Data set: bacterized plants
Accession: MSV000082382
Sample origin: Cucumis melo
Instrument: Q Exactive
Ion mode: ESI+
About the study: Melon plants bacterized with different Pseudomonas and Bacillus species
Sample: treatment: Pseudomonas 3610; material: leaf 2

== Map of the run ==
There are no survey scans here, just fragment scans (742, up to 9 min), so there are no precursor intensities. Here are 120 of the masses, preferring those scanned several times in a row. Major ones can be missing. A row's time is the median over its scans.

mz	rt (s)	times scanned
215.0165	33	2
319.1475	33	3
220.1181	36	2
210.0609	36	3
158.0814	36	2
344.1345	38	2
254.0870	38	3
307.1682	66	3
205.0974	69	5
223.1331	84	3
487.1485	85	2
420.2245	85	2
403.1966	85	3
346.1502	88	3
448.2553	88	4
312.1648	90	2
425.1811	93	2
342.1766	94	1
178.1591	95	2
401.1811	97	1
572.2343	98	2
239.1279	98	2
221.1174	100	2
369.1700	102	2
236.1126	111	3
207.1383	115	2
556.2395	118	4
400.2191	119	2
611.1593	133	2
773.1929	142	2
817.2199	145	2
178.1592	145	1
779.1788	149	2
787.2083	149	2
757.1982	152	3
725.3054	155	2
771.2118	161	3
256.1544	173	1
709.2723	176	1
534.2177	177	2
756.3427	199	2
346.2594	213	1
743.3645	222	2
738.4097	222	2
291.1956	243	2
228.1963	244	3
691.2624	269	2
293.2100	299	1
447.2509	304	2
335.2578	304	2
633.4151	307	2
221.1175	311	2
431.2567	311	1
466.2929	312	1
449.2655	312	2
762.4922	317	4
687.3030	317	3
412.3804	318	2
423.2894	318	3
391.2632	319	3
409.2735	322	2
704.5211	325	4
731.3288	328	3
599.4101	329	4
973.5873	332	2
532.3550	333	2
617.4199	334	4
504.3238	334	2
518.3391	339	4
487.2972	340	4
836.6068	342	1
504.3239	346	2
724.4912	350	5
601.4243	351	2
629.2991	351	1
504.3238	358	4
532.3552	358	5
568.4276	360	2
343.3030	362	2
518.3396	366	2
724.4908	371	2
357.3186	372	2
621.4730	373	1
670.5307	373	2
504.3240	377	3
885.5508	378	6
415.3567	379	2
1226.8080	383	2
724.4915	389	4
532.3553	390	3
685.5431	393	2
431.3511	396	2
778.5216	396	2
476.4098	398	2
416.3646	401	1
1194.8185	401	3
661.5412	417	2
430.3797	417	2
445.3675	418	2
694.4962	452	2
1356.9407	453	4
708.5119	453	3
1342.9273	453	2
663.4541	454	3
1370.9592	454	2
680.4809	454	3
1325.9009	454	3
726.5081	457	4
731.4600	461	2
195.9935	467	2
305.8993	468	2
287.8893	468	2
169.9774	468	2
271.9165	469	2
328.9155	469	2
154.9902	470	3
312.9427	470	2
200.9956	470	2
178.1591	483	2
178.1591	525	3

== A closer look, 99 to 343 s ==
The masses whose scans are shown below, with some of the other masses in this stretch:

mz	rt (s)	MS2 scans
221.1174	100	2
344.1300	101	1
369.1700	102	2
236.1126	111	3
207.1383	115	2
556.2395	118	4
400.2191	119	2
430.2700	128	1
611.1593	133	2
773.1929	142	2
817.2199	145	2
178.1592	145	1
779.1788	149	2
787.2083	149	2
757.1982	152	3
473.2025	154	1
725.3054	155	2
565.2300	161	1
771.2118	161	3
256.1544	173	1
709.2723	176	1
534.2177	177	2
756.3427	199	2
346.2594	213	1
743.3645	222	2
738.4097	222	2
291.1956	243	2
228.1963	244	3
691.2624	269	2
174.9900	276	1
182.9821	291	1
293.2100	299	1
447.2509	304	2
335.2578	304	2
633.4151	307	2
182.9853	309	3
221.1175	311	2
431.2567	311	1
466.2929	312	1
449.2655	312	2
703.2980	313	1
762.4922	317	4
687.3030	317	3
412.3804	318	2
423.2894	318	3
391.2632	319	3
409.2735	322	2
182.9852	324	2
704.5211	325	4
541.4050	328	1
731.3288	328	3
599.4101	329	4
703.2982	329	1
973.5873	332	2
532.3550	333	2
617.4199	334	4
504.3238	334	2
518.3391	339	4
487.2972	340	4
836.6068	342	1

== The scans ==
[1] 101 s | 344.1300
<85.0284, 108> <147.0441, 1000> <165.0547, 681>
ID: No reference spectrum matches. Ranked ion formulas (unconfirmed): C19H19FNO4+ 0.27. Fragments with one fitting formula: 85.0284 C4H5O2+.

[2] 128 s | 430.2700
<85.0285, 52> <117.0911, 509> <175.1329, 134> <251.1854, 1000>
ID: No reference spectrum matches. Ranked ion formulas (unconfirmed): C20H42NNaO5P+ 0.15. Fragments with one fitting formula: 117.0911 C6H13O2+, 85.0285 C4H5O2+.

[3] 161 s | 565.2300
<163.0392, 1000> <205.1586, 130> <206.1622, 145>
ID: Tentative composition C28H37O12+. Confidence 0.65.
Peak formulas, by exact mass:
m/z 163.0392 C9H7O3+
m/z 205.1586 C14H21O+

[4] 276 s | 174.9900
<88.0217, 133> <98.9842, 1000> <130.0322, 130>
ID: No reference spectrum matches. Ranked ion formulas (unconfirmed): C5H4ClN2O3+ 0.09.

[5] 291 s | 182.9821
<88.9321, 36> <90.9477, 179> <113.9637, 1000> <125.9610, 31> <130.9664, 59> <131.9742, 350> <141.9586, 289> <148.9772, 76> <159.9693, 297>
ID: Reads as inorganic or metal-containing ion. Confidence 0.80.

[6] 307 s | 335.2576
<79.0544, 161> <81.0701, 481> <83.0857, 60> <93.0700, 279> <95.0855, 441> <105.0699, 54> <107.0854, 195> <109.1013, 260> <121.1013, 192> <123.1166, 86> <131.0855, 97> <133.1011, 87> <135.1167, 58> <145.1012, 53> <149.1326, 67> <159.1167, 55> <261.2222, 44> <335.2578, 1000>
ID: Tentatively the lipid MG 18:3 (C21H36O4, [M+H-H2O]+). Confidence 0.67.
Peak formulas, by exact mass:
m/z 79.0544 C6H7+
m/z 81.0701 C6H9+
m/z 83.0857 C6H11+
m/z 93.0700 C7H9+
m/z 95.0855 C7H11+
m/z 105.0699 C8H9+
m/z 107.0854 C8H11+
m/z 109.1013 C8H13+
m/z 121.1013 C9H13+
m/z 123.1166 C9H15+
m/z 131.0855 C10H11+
m/z 133.1011 C10H13+
m/z 135.1167 C10H15+
m/z 145.1012 C11H13+
m/z 149.1326 C11H17+
m/z 159.1167 C12H15+
m/z 261.2222 C18H29O+ (loss of C3H6O2)
m/z 335.2578 C21H35O3+ precursor

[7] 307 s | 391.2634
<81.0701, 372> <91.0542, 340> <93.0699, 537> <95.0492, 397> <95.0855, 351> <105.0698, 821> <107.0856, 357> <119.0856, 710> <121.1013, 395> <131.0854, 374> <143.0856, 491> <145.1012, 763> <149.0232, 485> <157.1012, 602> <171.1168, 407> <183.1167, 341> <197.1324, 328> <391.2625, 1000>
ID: Tentative composition C27H35O2+. Confidence 0.81.
Peak formulas, by exact mass:
m/z 81.0701 C6H9+
m/z 91.0542 C7H7+
m/z 93.0699 C7H9+
m/z 95.0492 C6H7O+
m/z 95.0855 C7H11+
m/z 105.0698 C8H9+
m/z 107.0856 C8H11+
m/z 119.0856 C9H11+
m/z 121.1013 C9H13+
m/z 131.0854 C10H11+
m/z 143.0856 C11H11+
m/z 145.1012 C11H13+
m/z 157.1012 C12H13+
m/z 171.1168 C13H15+
m/z 183.1167 C14H15+
m/z 197.1324 C15H17+
m/z 391.2625 C27H35O2+ precursor

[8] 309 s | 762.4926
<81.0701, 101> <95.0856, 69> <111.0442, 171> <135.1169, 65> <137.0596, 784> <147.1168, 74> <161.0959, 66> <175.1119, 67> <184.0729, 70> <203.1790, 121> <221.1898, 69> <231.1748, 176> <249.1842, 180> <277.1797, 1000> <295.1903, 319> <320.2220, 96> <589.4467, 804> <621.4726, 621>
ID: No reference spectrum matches. No formula scored well. Neutral losses: C2H8NO4P to 621.4726. Fragments with one fitting formula: 147.1168 C11H15+, 135.1169 C10H15+, 111.0442 C6H7O2+, 95.0856 C7H11+, 81.0701 C6H9+.

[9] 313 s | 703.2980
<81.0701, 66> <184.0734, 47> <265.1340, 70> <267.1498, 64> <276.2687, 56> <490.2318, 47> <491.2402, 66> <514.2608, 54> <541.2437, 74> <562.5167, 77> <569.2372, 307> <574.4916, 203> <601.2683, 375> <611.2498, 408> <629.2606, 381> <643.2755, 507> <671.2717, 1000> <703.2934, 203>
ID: Tentative composition C37H43N4O10+. Confidence 0.61.
Peak formulas, by exact mass:
m/z 81.0701 C6H9+
m/z 265.1340 C17H17N2O+
m/z 267.1498 C17H19N2O+
m/z 276.2687 C19H34N+
m/z 491.2402 C25H35N2O8+
m/z 514.2608 C32H36NO5+
m/z 601.2683 C33H37N4O7+
m/z 611.2498 C34H35N4O7+ (loss of C3H8O3)
m/z 629.2606 C34H37N4O8+ (loss of C3H6O2)
m/z 643.2755 C35H39N4O8+ (loss of C2H4O2)
m/z 671.2717 C36H39N4O9+ (loss of CH4O)
m/z 703.2934 C37H43N4O10+ precursor

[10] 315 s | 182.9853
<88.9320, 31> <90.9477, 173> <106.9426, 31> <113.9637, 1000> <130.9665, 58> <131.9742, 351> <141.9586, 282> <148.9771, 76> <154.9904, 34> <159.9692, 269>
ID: Reads as inorganic or metal-containing ion. Confidence 0.80.

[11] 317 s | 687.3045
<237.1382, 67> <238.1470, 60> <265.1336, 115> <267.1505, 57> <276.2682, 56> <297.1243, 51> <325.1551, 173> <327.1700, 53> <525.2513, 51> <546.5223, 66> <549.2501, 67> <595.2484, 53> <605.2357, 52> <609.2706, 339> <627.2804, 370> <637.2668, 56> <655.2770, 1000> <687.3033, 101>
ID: Likely formula C37H42N4O9 ([M+H]+, ion C37H43N4O9+). Confidence 0.78. Likely class: Tetrapyrroles and derivatives.
Peak formulas, by exact mass:
m/z 237.1382 C16H17N2+
m/z 265.1336 C17H17N2O+
m/z 267.1505 C17H19N2O+
m/z 276.2682 C19H34N+
m/z 297.1243 C17H17N2O3+
m/z 325.1551 C19H21N2O3+
m/z 327.1700 C19H23N2O3+
m/z 609.2706 C35H37N4O6+ (loss of C2H6O3)
m/z 627.2804 C35H39N4O7+ (loss of C2H4O2)
m/z 637.2668 C36H37N4O7+
m/z 655.2770 C36H39N4O8+ (loss of CH4O)
m/z 687.3033 C37H43N4O9+ precursor

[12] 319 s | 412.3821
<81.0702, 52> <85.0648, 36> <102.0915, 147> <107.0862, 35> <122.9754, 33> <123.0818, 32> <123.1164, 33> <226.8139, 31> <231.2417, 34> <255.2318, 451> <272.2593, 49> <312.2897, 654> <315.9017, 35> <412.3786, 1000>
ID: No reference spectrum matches. No formula scored well. Fragments with one fitting formula: 123.1164 C9H15+, 107.0862 C8H11+, 102.0915 C5H12NO+, 85.0648 C5H9O+, 81.0702 C6H9+.

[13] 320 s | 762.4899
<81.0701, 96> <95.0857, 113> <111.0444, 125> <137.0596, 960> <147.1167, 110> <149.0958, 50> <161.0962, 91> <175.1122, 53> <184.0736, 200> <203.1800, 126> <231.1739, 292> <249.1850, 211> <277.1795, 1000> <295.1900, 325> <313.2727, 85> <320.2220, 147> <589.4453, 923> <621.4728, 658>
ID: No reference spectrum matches. No formula scored well. Neutral losses: C2H8NO4P to 621.4728. Fragments with one fitting formula: 147.1167 C11H15+, 111.0444 C6H7O2+, 95.0857 C7H11+, 81.0701 C6H9+.

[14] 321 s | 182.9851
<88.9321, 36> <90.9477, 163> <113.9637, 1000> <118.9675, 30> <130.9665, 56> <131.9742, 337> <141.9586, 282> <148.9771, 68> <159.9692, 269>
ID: Reads as inorganic or metal-containing ion. Confidence 0.80.

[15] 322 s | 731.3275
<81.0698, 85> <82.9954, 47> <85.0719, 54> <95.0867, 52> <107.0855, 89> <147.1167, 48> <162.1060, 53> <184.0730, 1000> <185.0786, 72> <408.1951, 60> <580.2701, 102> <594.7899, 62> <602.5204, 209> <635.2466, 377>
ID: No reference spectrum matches. No formula scored well. Fragments with one fitting formula: 107.0855 C8H11+, 81.0698 C6H9+.

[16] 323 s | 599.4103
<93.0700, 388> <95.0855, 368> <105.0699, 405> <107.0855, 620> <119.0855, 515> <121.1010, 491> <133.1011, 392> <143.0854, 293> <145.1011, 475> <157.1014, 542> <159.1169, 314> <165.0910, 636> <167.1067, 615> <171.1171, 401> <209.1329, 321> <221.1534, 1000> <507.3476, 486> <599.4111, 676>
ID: Tentative composition C40H55O4+. Confidence 0.79.
Peak formulas, by exact mass:
m/z 93.0700 C7H9+
m/z 95.0855 C7H11+
m/z 105.0699 C8H9+
m/z 107.0855 C8H11+
m/z 119.0855 C9H11+
m/z 121.1010 C9H13+
m/z 133.1011 C10H13+
m/z 143.0854 C11H11+
m/z 145.1011 C11H13+
m/z 157.1014 C12H13+
m/z 159.1169 C12H15+
m/z 165.0910 C10H13O2+
m/z 167.1067 C10H15O2+
m/z 171.1171 C13H15+
m/z 209.1329 C16H17+
m/z 221.1534 C14H21O2+
m/z 507.3476 C33H47O4+ (loss of C7H8)
m/z 599.4111 C40H55O4+ precursor

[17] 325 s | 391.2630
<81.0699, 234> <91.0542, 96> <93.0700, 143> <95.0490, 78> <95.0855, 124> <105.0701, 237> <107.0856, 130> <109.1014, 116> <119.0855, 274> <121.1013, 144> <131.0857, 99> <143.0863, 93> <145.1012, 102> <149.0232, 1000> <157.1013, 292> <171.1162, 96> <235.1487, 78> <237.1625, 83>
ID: Tentative composition C27H35O2+. This scan alone may not settle the call. Confidence 0.80.
Peak formulas, by exact mass:
m/z 81.0699 C6H9+
m/z 91.0542 C7H7+
m/z 93.0700 C7H9+
m/z 95.0490 C6H7O+
m/z 95.0855 C7H11+
m/z 105.0701 C8H9+
m/z 107.0856 C8H11+
m/z 109.1014 C8H13+
m/z 119.0855 C9H11+
m/z 121.1013 C9H13+
m/z 131.0857 C10H11+
m/z 143.0863 C11H11+
m/z 145.1012 C11H13+
m/z 157.1013 C12H13+
m/z 171.1162 C13H15+
m/z 235.1487 C18H19+

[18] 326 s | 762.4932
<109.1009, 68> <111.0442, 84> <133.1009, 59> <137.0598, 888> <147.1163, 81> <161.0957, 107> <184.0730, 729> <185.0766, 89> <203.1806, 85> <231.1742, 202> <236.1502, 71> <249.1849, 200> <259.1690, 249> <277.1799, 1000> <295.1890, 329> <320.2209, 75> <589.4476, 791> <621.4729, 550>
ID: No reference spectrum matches. No formula scored well. Neutral losses: C2H8NO4P to 621.4729. Fragments with one fitting formula: 147.1163 C11H15+, 133.1009 C10H13+, 111.0442 C6H7O2+, 109.1009 C8H13+.

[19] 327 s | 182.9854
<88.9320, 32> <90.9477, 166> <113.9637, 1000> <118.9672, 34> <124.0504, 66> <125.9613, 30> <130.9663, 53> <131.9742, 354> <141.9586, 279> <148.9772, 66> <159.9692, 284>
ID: Reads as inorganic or metal-containing ion. Confidence 0.80.

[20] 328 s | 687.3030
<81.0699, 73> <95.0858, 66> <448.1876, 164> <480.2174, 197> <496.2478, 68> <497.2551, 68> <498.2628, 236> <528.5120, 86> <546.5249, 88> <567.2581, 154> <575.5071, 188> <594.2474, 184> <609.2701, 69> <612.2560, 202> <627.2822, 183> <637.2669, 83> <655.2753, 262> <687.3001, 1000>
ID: Tentative composition C37H43N4O9+. Confidence 0.56.
Peak formulas, by exact mass:
m/z 81.0699 C6H9+
m/z 95.0858 C7H11+
m/z 448.1876 C25H26N3O5+
m/z 480.2174 C31H30NO4+
m/z 496.2478 C32H34NO4+
m/z 498.2628 C32H36NO4+
m/z 609.2701 C35H37N4O6+ (loss of C2H6O3)
m/z 612.2560 C34H36N4O7+•
m/z 627.2822 C35H39N4O7+ (loss of C2H4O2)
m/z 637.2669 C36H37N4O7+
m/z 655.2753 C36H39N4O8+ (loss of CH4O)
m/z 687.3001 C37H43N4O9+ precursor

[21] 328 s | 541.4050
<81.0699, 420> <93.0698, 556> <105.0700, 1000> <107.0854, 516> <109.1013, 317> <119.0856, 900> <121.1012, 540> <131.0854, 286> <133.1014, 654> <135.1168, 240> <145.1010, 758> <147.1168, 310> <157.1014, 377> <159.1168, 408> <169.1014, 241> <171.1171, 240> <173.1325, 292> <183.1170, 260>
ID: Tentative composition C38H53O2+. Confidence 0.59.
Peak formulas, by exact mass:
m/z 81.0699 C6H9+
m/z 93.0698 C7H9+
m/z 105.0700 C8H9+
m/z 107.0854 C8H11+
m/z 109.1013 C8H13+
m/z 119.0856 C9H11+
m/z 121.1012 C9H13+
m/z 131.0854 C10H11+
m/z 133.1014 C10H13+
m/z 135.1168 C10H15+
m/z 145.1010 C11H13+
m/z 147.1168 C11H15+
m/z 157.1014 C12H13+
m/z 159.1168 C12H15+
m/z 169.1014 C13H13+
m/z 171.1171 C13H15+
m/z 173.1325 C13H17+
m/z 183.1170 C14H15+
Chance of each structure for C38H52O2 [M+H]+:
CC(C=CC=C(C)C=CC1=C(C)CC(O)CC1(C)C)=CC=CC=C(C)C=CC=C(C)C=CC1CCC(O)C=C1C 24%
CC(C=CC=C(C)C=CC1=C(C)CC(O)CC1C)=CC=CC=C(C)C=CC=C(C)C=CC1=C(C)CC(O)CC1C 11%
CC(C=CC=C(C)C=CC1=CCC(O)CC1(C)C)=CC=CC=C(C)C=CC=C(C)C=CC1C=CC(O)CC1(C)C 5%
CC(C=CC=C(C)C=CC1=C(C)CC(O)C1(C)C)=CC=CC=C(C)C=CC=C(C)C=CC1=C(C)CC(O)C1(C)C 3%
none of these 57%

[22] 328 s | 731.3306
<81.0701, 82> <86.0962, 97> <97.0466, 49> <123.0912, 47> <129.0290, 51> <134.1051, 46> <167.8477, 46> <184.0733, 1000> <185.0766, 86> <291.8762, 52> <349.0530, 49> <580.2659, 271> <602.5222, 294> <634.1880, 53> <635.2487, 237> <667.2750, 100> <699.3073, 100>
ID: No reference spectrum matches. No formula scored well. Fragments with one fitting formula: 86.0962 C5H12N+, 81.0701 C6H9+.

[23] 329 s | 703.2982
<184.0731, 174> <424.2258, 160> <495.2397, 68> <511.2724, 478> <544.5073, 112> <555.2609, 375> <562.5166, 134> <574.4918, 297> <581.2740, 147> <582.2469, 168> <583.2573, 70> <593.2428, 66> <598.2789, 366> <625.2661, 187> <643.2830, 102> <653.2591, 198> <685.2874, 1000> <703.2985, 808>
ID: Likely formula C37H42N4O10 ([M+H]+, ion C37H43N4O10+). Confidence 0.75.
Peak formulas, by exact mass:
m/z 583.2573 C33H35N4O6+
m/z 625.2661 C35H37N4O7+ (loss of C2H6O3)
m/z 653.2591 C36H37N4O8+
m/z 685.2874 C37H41N4O9+ (loss of H2O)
m/z 703.2985 C37H43N4O10+ precursor
Chance of each structure for C37H42N4O10 [M+H]+:
CCC1c2cc3[nH]c(c(C(=O)C(=O)OC)c4nc(cc5[nH]c(cc(n2)C1C)c(C(C)=O)c5C)C(C)(O)C4(O)CCC(=O)OC)c(C(=O)OC)c3C 24%
CCC1(O)c2cc3[nH]c(c(C(=O)C(=O)OC)c4nc(cc5[nH]c(cc(n2)C1(C)O)c(C(C)=O)c5C)C(C)C4CCC(=O)OC)c(C(=O)OC)c3C 14%
none of these 62%

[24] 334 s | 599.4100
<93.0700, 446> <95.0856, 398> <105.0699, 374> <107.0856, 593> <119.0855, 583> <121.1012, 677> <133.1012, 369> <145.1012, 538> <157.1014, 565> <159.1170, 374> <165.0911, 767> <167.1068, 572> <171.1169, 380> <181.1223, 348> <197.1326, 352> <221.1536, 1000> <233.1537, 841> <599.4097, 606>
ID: Tentative composition C40H55O4+. Confidence 0.76.
Peak formulas, by exact mass:
m/z 93.0700 C7H9+
m/z 95.0856 C7H11+
m/z 105.0699 C8H9+
m/z 107.0856 C8H11+
m/z 119.0855 C9H11+
m/z 121.1012 C9H13+
m/z 133.1012 C10H13+
m/z 145.1012 C11H13+
m/z 157.1014 C12H13+
m/z 159.1170 C12H15+
m/z 165.0911 C10H13O2+
m/z 167.1068 C10H15O2+
m/z 171.1169 C13H15+
m/z 181.1223 C11H17O2+
m/z 197.1326 C15H17+
m/z 221.1536 C14H21O2+
m/z 233.1537 C15H21O2+
m/z 599.4097 C40H55O4+ precursor

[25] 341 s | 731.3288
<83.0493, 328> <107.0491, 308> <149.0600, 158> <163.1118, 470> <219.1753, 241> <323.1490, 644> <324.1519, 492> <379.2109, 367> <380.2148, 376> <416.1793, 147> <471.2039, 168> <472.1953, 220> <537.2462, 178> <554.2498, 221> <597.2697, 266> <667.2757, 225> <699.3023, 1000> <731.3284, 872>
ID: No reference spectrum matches. No formula scored well. Neutral losses: CH4O to 699.3023. Fragments with one fitting formula: 163.1118 C11H15O+, 107.0491 C7H7O+, 83.0493 C5H7O+.

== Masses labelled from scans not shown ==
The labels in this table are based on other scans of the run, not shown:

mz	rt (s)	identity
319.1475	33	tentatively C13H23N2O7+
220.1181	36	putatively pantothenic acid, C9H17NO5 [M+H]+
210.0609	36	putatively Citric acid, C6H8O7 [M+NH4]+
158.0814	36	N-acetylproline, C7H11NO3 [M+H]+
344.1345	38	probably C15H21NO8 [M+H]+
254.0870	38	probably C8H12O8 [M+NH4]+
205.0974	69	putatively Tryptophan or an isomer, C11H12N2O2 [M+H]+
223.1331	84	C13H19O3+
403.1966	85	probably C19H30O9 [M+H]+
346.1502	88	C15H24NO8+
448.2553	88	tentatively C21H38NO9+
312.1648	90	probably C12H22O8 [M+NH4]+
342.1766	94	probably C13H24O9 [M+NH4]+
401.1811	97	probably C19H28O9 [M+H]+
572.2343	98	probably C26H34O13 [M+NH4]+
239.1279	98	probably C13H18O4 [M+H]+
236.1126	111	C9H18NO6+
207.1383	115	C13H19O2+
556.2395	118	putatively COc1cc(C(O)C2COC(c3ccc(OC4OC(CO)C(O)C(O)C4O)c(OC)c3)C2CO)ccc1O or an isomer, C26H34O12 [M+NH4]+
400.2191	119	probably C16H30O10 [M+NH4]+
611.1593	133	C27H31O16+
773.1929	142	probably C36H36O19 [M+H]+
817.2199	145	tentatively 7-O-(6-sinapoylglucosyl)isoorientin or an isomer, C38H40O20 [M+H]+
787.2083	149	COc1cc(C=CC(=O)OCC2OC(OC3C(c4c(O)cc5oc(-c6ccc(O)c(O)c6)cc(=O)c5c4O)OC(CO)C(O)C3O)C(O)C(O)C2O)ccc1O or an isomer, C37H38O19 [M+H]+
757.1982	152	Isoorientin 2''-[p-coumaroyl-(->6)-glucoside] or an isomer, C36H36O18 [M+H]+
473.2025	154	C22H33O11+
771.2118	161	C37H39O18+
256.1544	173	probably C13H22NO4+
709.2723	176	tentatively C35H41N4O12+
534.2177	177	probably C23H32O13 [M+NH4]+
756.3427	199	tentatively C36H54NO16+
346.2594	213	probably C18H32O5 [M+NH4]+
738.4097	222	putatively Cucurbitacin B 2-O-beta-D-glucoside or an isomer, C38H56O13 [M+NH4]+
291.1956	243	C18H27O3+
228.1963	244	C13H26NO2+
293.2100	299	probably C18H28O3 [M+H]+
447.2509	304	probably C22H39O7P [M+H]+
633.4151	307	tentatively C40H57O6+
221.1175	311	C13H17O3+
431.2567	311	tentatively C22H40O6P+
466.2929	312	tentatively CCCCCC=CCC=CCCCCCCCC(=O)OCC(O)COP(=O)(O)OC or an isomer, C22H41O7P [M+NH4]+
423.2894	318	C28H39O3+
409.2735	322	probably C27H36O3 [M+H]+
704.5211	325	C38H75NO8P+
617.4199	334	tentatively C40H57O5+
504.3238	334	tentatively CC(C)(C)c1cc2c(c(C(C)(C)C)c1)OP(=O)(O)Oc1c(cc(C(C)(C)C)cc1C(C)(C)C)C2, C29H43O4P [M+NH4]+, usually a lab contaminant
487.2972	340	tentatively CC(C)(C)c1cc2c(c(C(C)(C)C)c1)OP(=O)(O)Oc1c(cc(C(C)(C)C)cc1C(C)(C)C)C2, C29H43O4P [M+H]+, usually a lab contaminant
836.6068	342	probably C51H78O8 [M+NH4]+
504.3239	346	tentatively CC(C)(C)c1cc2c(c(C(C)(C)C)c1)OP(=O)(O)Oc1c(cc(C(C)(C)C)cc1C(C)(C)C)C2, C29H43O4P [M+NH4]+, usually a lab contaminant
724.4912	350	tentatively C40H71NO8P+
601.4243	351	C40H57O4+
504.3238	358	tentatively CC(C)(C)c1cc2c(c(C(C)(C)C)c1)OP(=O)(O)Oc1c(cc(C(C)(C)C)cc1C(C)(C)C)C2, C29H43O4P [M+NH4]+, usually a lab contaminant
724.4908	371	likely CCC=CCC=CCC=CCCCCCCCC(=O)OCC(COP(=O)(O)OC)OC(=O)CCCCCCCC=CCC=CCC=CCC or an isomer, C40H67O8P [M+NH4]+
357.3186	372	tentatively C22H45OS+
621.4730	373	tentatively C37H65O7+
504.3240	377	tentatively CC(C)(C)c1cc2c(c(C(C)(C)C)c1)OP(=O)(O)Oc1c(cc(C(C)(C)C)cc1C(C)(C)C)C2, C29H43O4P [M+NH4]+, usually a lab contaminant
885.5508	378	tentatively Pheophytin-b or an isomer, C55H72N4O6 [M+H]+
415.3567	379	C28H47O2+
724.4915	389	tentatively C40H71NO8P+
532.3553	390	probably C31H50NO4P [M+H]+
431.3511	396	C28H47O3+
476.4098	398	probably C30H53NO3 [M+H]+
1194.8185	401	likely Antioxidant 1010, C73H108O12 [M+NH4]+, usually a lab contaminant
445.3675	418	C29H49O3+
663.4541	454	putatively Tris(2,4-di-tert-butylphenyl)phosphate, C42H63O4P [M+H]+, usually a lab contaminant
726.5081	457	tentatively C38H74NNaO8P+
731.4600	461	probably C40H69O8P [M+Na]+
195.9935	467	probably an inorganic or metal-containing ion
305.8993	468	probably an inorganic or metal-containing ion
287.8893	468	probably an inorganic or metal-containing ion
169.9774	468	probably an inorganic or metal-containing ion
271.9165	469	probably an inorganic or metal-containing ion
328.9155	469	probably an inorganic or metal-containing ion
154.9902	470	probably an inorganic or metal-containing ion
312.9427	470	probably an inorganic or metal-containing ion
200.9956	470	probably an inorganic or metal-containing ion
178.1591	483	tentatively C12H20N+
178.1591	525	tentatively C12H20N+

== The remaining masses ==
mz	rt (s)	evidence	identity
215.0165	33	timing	probably [M+Na]+ of the molecule that gives 210.0609 (putatively Citric acid)
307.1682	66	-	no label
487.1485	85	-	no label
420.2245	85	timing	probably [M+NH4]+ of the molecule that gives 403.1966 (C19H30O9)
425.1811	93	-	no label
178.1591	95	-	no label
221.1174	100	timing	probably [M+H-H2O]+ of the molecule that gives 239.1279 (C13H18O4)
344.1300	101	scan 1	no label
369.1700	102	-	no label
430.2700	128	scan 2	no label
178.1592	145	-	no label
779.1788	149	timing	probably [M+Na]+ of the molecule that gives 757.1982 (C36H36O18)
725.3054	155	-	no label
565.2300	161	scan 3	tentatively C28H37O12+
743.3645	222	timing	probably [M+Na]+ of the molecule that gives 738.4097 (putatively Cucurbitacin B 2-O-beta-D-glucoside or an isomer)
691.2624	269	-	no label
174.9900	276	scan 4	no label
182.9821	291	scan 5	probably an inorganic or metal-containing ion
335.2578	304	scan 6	tentatively MG 18:3, C21H36O4 [M+H-H2O]+
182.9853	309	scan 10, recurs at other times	probably an inorganic or metal-containing ion (perhaps background, or a peak's tail)
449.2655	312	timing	probably [M+H]+ of the molecule that gives 466.2929 (tentatively CCCCCC=CCC=CCCCCCCCC(=O)OCC(O)COP(=O)(O)OC or an isomer)
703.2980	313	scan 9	tentatively C37H43N4O10+
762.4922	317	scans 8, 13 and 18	no label
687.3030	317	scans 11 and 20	probably C37H42N4O9 [M+H]+
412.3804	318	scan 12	no label
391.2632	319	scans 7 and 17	tentatively C27H35O2+
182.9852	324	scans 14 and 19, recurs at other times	probably an inorganic or metal-containing ion (perhaps background, or a peak's tail)
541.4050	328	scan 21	tentatively C38H53O2+
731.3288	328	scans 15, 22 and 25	no label
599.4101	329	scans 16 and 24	tentatively C40H55O4+
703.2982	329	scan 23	probably C37H42N4O10 [M+H]+
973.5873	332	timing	probably [2M+H]+ of the molecule that gives 504.3238 (C29H43O4P), usually a lab contaminant
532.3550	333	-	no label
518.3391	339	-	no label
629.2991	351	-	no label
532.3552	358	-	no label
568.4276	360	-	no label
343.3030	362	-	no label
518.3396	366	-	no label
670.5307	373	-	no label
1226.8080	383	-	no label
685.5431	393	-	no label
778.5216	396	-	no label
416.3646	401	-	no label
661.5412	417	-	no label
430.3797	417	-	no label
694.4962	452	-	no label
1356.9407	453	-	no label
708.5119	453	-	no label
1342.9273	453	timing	probably [2M+NH4]+ of the molecule that gives 663.4541 (putatively Tris(2,4-di-tert-butylphenyl)phosphate), usually a lab contaminant
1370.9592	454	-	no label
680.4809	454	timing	probably [M+NH4]+ of the molecule that gives 663.4541 (putatively Tris(2,4-di-tert-butylphenyl)phosphate), usually a lab contaminant
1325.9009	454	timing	probably [2M+H]+ of the molecule that gives 663.4541 (putatively Tris(2,4-di-tert-butylphenyl)phosphate), usually a lab contaminant

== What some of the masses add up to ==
- At 36 s, 2 masses probably come from one molecule, putatively Citric acid (C6H8O7): 210.0609 [M+NH4]+ and 215.0165 [M+Na]+.
- At 85 s, 2 masses probably come from one molecule, C19H30O9: 403.1966 [M+H]+ and 420.2245 [M+NH4]+.
- At 98 s, 2 masses probably come from one molecule, C13H18O4: 239.1279 [M+H]+ and 221.1174 [M+H-H2O]+.
- At 152 s, 2 masses probably come from one molecule, Isoorientin 2''-[p-coumaroyl-(->6)-glucoside] or an isomer (C36H36O18): 757.1982 [M+H]+ and 779.1788 [M+Na]+.
- At 222 s, 2 masses probably come from one molecule, putatively Cucurbitacin B 2-O-beta-D-glucoside or an isomer (C38H56O13): 738.4097 [M+NH4]+ and 743.3645 [M+Na]+.
- At 312 s, 2 masses probably come from one molecule, tentatively CCCCCC=CCC=CCCCCCCCC(=O)OCC(O)COP(=O)(O)OC or an isomer (C22H41O7P): 466.2929 [M+NH4]+ and 449.2655 [M+H]+.
- At 334 s, 2 masses probably come from one molecule, tentatively CC(C)(C)c1cc2c(c(C(C)(C)C)c1)OP(=O)(O)Oc1c(cc(C(C)(C)C)cc1C(C)(C)C)C2 (C29H43O4P), usually a lab contaminant: 504.3238 [M+NH4]+ and 973.5873 [2M+H]+.
- At 454 s, 4 masses probably come from one molecule, putatively Tris(2,4-di-tert-butylphenyl)phosphate (C42H63O4P), usually a lab contaminant: 663.4541 [M+H]+, 680.4809 [M+NH4]+, 1325.9009 [2M+H]+ and 1342.9273 [2M+NH4]+.